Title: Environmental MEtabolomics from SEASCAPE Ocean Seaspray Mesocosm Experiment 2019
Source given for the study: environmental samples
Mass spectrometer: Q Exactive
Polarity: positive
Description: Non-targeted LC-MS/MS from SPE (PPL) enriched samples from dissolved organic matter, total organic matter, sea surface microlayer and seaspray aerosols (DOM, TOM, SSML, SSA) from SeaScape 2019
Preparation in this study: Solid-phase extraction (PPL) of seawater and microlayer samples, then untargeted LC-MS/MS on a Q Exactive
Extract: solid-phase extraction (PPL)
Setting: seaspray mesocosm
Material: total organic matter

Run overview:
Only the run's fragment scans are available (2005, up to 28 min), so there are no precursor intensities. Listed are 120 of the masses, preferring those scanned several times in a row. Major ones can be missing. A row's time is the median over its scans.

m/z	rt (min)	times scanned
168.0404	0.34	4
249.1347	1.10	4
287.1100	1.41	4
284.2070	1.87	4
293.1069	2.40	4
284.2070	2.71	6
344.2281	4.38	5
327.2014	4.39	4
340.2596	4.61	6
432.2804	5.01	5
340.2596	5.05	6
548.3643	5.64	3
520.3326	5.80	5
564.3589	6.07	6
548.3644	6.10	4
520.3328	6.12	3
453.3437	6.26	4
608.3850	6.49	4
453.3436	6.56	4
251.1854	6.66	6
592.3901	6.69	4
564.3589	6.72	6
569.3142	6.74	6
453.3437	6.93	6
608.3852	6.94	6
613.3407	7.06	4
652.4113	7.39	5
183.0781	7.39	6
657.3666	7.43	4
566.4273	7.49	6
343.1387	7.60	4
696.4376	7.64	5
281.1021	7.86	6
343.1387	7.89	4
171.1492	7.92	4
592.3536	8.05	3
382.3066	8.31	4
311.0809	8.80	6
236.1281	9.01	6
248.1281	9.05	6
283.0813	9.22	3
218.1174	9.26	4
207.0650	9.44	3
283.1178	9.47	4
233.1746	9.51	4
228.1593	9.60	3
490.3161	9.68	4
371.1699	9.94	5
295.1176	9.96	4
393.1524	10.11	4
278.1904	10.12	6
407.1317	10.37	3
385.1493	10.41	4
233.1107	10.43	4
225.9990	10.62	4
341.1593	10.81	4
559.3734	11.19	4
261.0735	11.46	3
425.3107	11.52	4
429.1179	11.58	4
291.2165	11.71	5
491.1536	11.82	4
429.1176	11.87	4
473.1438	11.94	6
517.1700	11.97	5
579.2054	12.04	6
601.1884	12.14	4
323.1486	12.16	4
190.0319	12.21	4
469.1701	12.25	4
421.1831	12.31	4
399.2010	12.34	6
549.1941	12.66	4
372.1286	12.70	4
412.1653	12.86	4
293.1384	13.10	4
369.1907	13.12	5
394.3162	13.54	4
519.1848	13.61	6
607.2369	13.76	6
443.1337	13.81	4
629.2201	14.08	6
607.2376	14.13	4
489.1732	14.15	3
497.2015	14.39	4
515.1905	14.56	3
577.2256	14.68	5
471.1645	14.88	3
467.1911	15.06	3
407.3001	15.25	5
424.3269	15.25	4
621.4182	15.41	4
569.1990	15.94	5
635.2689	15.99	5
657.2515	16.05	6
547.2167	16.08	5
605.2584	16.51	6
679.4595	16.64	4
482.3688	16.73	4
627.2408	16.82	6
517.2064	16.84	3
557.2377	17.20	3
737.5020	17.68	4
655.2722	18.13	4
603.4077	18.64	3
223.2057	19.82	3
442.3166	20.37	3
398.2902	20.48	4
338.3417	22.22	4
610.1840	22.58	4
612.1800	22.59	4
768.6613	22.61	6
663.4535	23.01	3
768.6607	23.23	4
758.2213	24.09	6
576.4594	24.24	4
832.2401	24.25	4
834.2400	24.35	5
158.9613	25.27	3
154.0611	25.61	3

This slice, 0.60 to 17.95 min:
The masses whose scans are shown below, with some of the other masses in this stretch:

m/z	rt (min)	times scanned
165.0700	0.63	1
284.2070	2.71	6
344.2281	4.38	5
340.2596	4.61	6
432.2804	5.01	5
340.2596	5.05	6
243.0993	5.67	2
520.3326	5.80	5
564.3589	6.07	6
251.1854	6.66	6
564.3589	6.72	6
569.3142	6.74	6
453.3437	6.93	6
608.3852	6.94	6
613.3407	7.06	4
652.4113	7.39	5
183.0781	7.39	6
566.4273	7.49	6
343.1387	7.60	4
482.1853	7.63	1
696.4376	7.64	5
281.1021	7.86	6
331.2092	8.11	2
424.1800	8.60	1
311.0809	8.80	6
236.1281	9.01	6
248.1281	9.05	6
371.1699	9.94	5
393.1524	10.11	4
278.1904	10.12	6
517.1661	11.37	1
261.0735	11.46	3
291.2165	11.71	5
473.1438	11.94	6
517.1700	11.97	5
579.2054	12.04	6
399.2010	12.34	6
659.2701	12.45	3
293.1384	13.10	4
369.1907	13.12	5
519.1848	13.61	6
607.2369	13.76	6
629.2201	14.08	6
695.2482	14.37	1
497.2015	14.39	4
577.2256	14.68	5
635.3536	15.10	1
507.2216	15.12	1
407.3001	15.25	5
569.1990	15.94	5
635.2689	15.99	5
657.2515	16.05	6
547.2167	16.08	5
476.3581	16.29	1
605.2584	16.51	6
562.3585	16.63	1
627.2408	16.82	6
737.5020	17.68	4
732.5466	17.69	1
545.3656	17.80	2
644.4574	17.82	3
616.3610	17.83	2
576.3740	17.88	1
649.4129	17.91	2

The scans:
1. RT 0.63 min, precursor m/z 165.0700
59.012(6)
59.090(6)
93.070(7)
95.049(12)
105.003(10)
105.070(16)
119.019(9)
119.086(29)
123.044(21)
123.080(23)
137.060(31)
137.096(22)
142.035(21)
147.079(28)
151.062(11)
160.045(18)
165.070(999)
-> Unknown.

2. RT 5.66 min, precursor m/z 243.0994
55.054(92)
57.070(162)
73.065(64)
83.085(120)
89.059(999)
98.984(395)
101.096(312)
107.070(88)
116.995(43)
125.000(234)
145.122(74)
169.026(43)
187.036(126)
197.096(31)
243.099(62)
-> [M+H]+ of C8H19O6P; best candidate, uncertain: 2-(2-butoxyethoxy)ethyl dihydrogen phosphate, CCCCOCCOCCOP(=O)(O)O. (p = 0.68). Class: Organic phosphoric acids and derivatives.
Annotated peaks:
55.054 C4H7+
57.070 C4H9+
73.065 C4H9O+
83.085 C6H11+
89.059 C4H9O2+
98.984 H4O4P+
101.096 C6H13O+
107.070 C4H11O3+
125.000 C2H6O4P+
145.122 C8H17O2+ loss of H3PO4
169.026 C4H10O5P+ loss of C4H10O
187.036 C4H12O6P+ loss of C4H8
243.099 precursor
Possible structures for C8H19O6P [M+H]+ (probability):
2-(2-butoxyethoxy)ethyl dihydrogen phosphate, CCCCOCCOCCOP(=O)(O)O: 0.68
other: 0.32

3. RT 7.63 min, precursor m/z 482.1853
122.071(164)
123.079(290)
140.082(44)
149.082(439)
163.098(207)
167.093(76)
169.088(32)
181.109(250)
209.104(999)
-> Formula candidates: C24H28N5O4S+ 0.26. Fragments with one fitting formula: 167.093 C7H11N4O+, 163.098 C8H11N4+, 149.082 C7H9N4+, 122.071 C6H8N3+.

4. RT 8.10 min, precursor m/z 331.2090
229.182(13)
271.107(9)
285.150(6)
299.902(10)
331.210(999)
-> The ion is C15H32NaO6+. Another ion of the same compound would help confirm this.

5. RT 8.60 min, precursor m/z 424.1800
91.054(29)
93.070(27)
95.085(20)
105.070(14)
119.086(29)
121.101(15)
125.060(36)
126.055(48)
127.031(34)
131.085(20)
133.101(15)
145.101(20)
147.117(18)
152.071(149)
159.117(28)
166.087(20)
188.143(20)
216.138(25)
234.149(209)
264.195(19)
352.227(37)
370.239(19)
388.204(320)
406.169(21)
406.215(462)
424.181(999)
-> Neutral losses: HCl to 388.204. Fragments with one fitting formula: 159.117 C12H15+, 152.071 C8H10NO2+, 126.055 C6H8NO2+, 125.060 C7H9O2+, 119.086 C9H11+, 93.070 C7H9+, 91.054 C7H7+.

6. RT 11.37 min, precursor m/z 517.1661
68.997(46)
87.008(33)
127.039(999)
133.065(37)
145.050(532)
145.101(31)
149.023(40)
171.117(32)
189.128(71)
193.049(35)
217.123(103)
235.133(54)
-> Fragments with one fitting formula: 145.050 C6H9O4+, 127.039 C6H7O3+.

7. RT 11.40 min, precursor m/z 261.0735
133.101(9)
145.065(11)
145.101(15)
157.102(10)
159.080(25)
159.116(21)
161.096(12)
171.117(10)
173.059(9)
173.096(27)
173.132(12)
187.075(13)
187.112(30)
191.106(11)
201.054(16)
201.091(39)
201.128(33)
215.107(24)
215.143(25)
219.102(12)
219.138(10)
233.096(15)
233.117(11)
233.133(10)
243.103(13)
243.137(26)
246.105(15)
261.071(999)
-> Fragments with one fitting formula: 133.101 C10H13+.

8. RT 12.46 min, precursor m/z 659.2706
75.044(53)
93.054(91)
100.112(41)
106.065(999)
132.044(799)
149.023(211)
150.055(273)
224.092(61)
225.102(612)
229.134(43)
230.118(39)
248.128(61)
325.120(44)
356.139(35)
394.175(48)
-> Likely formula C35H38N4O9 ([M+H]+, ion C35H39N4O9+). (p = 0.89). Class: Benzene and substituted derivatives.
Annotated peaks:
75.044 C3H7O2+
93.054 C3H9O3+
100.112 C6H14N+
106.065 C7H8N+
132.044 C8H6NO+
149.023 C8H5O3+
150.055 C8H8NO2+
224.092 C11H14NO4+
225.102 C14H13N2O+
229.134 C14H17N2O+
248.128 C14H18NO3+
394.175 C22H24N3O4+
Possible structures for C35H38N4O9 [M+H]+ (probability):
O=C(Nc1ccc(Cc2ccc(NC(=O)OCC(O)CO)cc2)cc1)Nc1ccc(Cc2ccc(NC(=O)OCC(O)CO)cc2)cc1 (in silico): 0.20
other: 0.80

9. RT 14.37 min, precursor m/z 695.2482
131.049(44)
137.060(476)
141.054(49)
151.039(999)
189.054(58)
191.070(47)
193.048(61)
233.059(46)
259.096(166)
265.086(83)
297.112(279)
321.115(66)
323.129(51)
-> The ion is C40H39O11+. This scan alone may not settle the call. (p = 0.93).
Annotated peaks:
131.049 C9H7O+
137.060 C8H9O2+
141.054 C7H9O3+
151.039 C8H7O3+
189.054 C11H9O3+
191.070 C11H11O3+
233.059 C16H9O2+
259.096 C15H15O4+
265.086 C17H13O3+
297.112 C18H17O4+

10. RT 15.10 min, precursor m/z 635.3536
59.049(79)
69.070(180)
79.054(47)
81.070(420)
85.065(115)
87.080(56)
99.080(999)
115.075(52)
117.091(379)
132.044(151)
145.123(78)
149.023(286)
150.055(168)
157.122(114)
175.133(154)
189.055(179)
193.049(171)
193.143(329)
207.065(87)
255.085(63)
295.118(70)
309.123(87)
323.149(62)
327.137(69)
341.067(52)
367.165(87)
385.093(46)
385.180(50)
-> Likely formula C33H50N2O10 ([M+H]+, ion C33H51N2O10+). (p = 0.89). Class: Benzene and substituted derivatives.
Annotated peaks:
59.049 C3H7O+
69.070 C5H9+
79.054 C6H7+
81.070 C6H9+
85.065 C5H9O+
87.080 C5H11O+
99.080 C6H11O+
115.075 C6H11O2+
117.091 C6H13O2+
132.044 C8H6NO+
145.123 C8H17O2+
149.023 C8H5O3+
150.055 C8H8NO2+
157.122 C9H17O2+
175.133 C9H19O3+
189.055 C11H9O3+
193.049 C10H9O4+
193.143 C9H21O4+
207.065 C11H11O4+
295.118 C15H19O6+
309.123 C18H17N2O3+
323.149 C17H23O6+
327.137 C23H19O2+

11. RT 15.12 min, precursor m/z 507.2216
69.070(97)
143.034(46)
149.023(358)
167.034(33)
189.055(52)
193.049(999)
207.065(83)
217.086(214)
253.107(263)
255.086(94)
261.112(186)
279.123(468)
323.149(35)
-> Tentative composition C26H35O10+. (p = 0.75).
Annotated peaks:
69.070 C5H9+
143.034 C6H7O4+
149.023 C8H5O3+
189.055 C11H9O3+
193.049 C10H9O4+
207.065 C11H11O4+
217.086 C13H13O3+
253.107 C13H17O5+
255.086 C12H15O6+
261.112 C15H17O4+
279.123 C15H19O5+

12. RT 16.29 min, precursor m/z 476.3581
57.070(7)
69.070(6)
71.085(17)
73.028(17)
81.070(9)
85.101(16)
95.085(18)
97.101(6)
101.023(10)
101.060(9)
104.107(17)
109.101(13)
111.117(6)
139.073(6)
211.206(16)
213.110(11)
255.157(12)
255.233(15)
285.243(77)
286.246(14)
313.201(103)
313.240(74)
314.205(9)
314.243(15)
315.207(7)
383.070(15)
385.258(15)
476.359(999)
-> Formula candidates: C25H50NO7+ 0.13. Fragments with one fitting formula: 111.117 C8H15+, 109.101 C8H13+, 104.107 C5H14NO+, 101.060 C5H9O2+, 101.023 C4H5O3+, 97.101 C7H13+, 95.085 C7H11+, 85.101 C6H13+, 81.070 C6H9+, 73.028 C3H5O2+, 71.085 C5H11+, 69.070 C5H9+, 57.070 C4H9+.

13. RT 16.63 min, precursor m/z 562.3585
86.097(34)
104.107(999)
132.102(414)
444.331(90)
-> Formula candidates: C28H52NO10+ 0.84. Fragments with one fitting formula: 132.102 C6H14NO2+, 104.107 C5H14NO+.

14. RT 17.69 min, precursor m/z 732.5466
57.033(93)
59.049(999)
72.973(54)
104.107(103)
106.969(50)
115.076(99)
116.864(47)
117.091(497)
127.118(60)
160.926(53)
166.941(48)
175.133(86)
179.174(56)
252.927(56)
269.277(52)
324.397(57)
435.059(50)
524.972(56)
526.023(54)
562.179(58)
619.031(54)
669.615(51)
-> Likely PPG (12), CC(O)COC(C)COC(C)COC(C)COC(C)COC(C)COC(C)COC(C)COC(C)COC(C)COC(C)COC(C)CO (C36H74O13, [M+NH4]+). This scan alone may not settle the call. (p = 0.78).
Annotated peaks:
57.033 C3H5O+
59.049 C3H7O+
115.076 C6H11O2+
117.091 C6H13O2+
175.133 C9H19O3+
Possible structures for C36H74O13 [M+NH4]+ (probability):
PPG (12), CC(O)COC(C)COC(C)COC(C)COC(C)COC(C)COC(C)COC(C)COC(C)COC(C)COC(C)COC(C)CO: 0.78
other: 0.22

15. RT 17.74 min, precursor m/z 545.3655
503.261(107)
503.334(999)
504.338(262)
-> Tentative composition C27H54NaO9+. This scan alone may not settle the call.

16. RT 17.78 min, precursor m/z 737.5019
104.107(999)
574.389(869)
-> Appears at about the same time as scan 14, and together they fit one molecule, C36H74O13, as [M+NH4]+ there and [M+Na]+ here. The ion is then C36H74NaO13+.

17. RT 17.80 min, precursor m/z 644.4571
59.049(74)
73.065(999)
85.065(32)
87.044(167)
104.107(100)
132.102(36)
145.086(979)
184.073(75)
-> Likely formula C31H62O12 ([M+NH4]+, ion C31H66NO12+). (p = 0.74).
Annotated peaks:
59.049 C3H7O+
73.065 C4H9O+
87.044 C4H7O2+
145.086 C7H13O3+

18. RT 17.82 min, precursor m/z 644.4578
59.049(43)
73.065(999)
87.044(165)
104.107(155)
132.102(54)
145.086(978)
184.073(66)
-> Likely formula C31H62O12 ([M+NH4]+, ion C31H66NO12+). (p = 0.74).
Annotated peaks:
59.049 C3H7O+
73.065 C4H9O+
87.044 C4H7O2+
145.086 C7H13O3+

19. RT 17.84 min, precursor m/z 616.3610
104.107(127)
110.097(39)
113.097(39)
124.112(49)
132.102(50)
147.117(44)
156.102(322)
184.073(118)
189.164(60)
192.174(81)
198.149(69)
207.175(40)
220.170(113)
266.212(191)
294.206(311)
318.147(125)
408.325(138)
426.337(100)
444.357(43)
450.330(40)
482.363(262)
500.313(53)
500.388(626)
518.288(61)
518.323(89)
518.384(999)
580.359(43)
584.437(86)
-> Formula candidates: C31H55NO9P+ 0.68; C33H55KNO7+ 0.13. Top candidate: [M+H]+ of C31H54NO9P. If C31H55NO9P+: assigned ions: 518.384 C31H52NO5+, 518.323 C26H49NO7P+, 518.288 C25H45NO8P+, 500.388 C28H55NO4P+, 500.313 C26H47NO6P+, 426.337 C28H44NO2+, 408.325 C28H42NO+, 318.147 C14H25NO5P+, 294.206 C17H28NO3+, 266.212 C16H28NO2+, 220.170 C14H22NO+, 207.175 C14H23O+, 198.149 C11H20NO2+, 192.174 C13H22N+, 189.164 C14H21+, 184.073 C5H15NO4P+, 156.102 C8H14NO2+, 147.117 C11H15+, 132.102 C6H14NO2+, 124.112 C8H14N+, 104.107 C5H14NO+. Neutral losses: H3PO4 to 518.384.

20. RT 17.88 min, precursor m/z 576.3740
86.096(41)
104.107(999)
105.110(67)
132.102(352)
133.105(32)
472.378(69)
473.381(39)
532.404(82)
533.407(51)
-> Fragments with one fitting formula: 132.102 C6H14NO2+, 104.107 C5H14NO+.

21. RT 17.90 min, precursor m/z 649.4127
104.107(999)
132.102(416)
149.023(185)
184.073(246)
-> Tentative composition C31H62NaO12+. Another ion of the same compound would help confirm this.

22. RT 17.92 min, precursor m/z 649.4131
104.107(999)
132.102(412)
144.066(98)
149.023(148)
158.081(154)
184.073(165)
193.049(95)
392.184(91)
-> Tentative composition C31H62NaO12+. Another ion of the same compound would help confirm this.

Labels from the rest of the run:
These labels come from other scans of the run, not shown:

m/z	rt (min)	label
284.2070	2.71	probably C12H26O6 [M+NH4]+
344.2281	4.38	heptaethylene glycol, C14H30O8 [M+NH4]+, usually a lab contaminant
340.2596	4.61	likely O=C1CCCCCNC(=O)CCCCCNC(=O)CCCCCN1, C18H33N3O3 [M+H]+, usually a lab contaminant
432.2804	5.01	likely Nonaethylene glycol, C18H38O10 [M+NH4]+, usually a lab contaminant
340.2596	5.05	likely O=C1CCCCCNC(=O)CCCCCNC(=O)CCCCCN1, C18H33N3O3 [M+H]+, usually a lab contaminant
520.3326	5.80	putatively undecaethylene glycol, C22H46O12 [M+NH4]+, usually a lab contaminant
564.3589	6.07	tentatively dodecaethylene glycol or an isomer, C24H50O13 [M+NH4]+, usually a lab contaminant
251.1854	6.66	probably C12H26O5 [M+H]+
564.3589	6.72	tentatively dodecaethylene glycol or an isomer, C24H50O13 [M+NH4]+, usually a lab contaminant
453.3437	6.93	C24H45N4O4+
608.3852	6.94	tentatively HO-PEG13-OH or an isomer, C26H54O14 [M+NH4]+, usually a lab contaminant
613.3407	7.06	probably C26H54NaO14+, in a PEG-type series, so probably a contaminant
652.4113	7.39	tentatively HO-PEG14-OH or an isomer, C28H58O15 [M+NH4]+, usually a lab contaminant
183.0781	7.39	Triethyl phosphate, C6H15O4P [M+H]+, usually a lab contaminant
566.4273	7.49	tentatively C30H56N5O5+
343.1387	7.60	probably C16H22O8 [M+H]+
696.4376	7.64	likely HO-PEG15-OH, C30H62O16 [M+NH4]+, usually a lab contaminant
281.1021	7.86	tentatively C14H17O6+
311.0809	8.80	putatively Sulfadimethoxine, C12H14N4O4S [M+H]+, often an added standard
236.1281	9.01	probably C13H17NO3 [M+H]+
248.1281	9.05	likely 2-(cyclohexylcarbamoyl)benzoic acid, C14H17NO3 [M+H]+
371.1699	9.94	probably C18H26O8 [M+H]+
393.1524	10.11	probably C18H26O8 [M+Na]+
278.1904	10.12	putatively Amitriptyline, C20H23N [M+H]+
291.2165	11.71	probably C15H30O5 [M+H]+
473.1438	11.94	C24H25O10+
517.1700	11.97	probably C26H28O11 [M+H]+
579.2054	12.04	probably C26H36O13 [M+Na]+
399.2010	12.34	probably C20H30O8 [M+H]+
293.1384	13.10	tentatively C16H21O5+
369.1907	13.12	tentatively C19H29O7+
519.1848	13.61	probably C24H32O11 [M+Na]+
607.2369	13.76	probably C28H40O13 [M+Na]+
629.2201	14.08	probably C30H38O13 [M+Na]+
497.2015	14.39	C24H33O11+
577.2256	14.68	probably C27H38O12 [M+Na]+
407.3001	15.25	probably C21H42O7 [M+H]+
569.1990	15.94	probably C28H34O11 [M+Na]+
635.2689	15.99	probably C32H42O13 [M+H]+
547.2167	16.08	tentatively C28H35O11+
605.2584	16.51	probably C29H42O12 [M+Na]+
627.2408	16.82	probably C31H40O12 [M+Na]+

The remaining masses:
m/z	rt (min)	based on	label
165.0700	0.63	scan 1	unknown
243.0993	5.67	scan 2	tentatively 2-(2-butoxyethoxy)ethyl dihydrogen phosphate, C8H19O6P [M+H]+, usually a lab contaminant
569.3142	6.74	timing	probably [M+Na]+ of the molecule that gives 564.3589 (tentatively dodecaethylene glycol or an isomer), usually a lab contaminant
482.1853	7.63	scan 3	unknown
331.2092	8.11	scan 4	probably C15H32NaO6+
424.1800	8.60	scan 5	unknown
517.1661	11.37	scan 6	unknown
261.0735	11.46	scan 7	unknown
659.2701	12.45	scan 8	probably C35H38N4O9 [M+H]+
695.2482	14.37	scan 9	probably C40H39O11+
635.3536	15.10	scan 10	probably C33H50N2O10 [M+H]+
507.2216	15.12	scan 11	tentatively C26H35O10+
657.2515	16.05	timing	probably [M+Na]+ of the molecule that gives 635.2689 (C32H42O13)
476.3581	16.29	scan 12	unknown
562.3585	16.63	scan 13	unknown
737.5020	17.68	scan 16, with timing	probably [M+Na]+ of the molecule that gives 732.5466 (likely PPG (12)), usually a lab contaminant
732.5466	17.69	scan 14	likely PPG (12), C36H74O13 [M+NH4]+, usually a lab contaminant
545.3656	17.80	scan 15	tentatively C27H54NaO9+
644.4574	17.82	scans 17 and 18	probably C31H62O12 [M+NH4]+
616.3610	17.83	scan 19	unknown
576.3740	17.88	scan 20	unknown
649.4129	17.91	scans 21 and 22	tentatively C31H62NaO12+

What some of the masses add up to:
- At 6.72 min, 2 masses probably come from one molecule, tentatively dodecaethylene glycol or an isomer (C24H50O13), usually a lab contaminant: 564.3589 [M+NH4]+ and 569.3142 [M+Na]+.
- At 15.99 min, 2 masses probably come from one molecule, C32H42O13: 635.2689 [M+H]+ and 657.2515 [M+Na]+.
- At 17.69 min, 2 masses probably come from one molecule, likely PPG (12) (C36H74O13), usually a lab contaminant: 732.5466 [M+NH4]+ and 737.5020 [M+Na]+.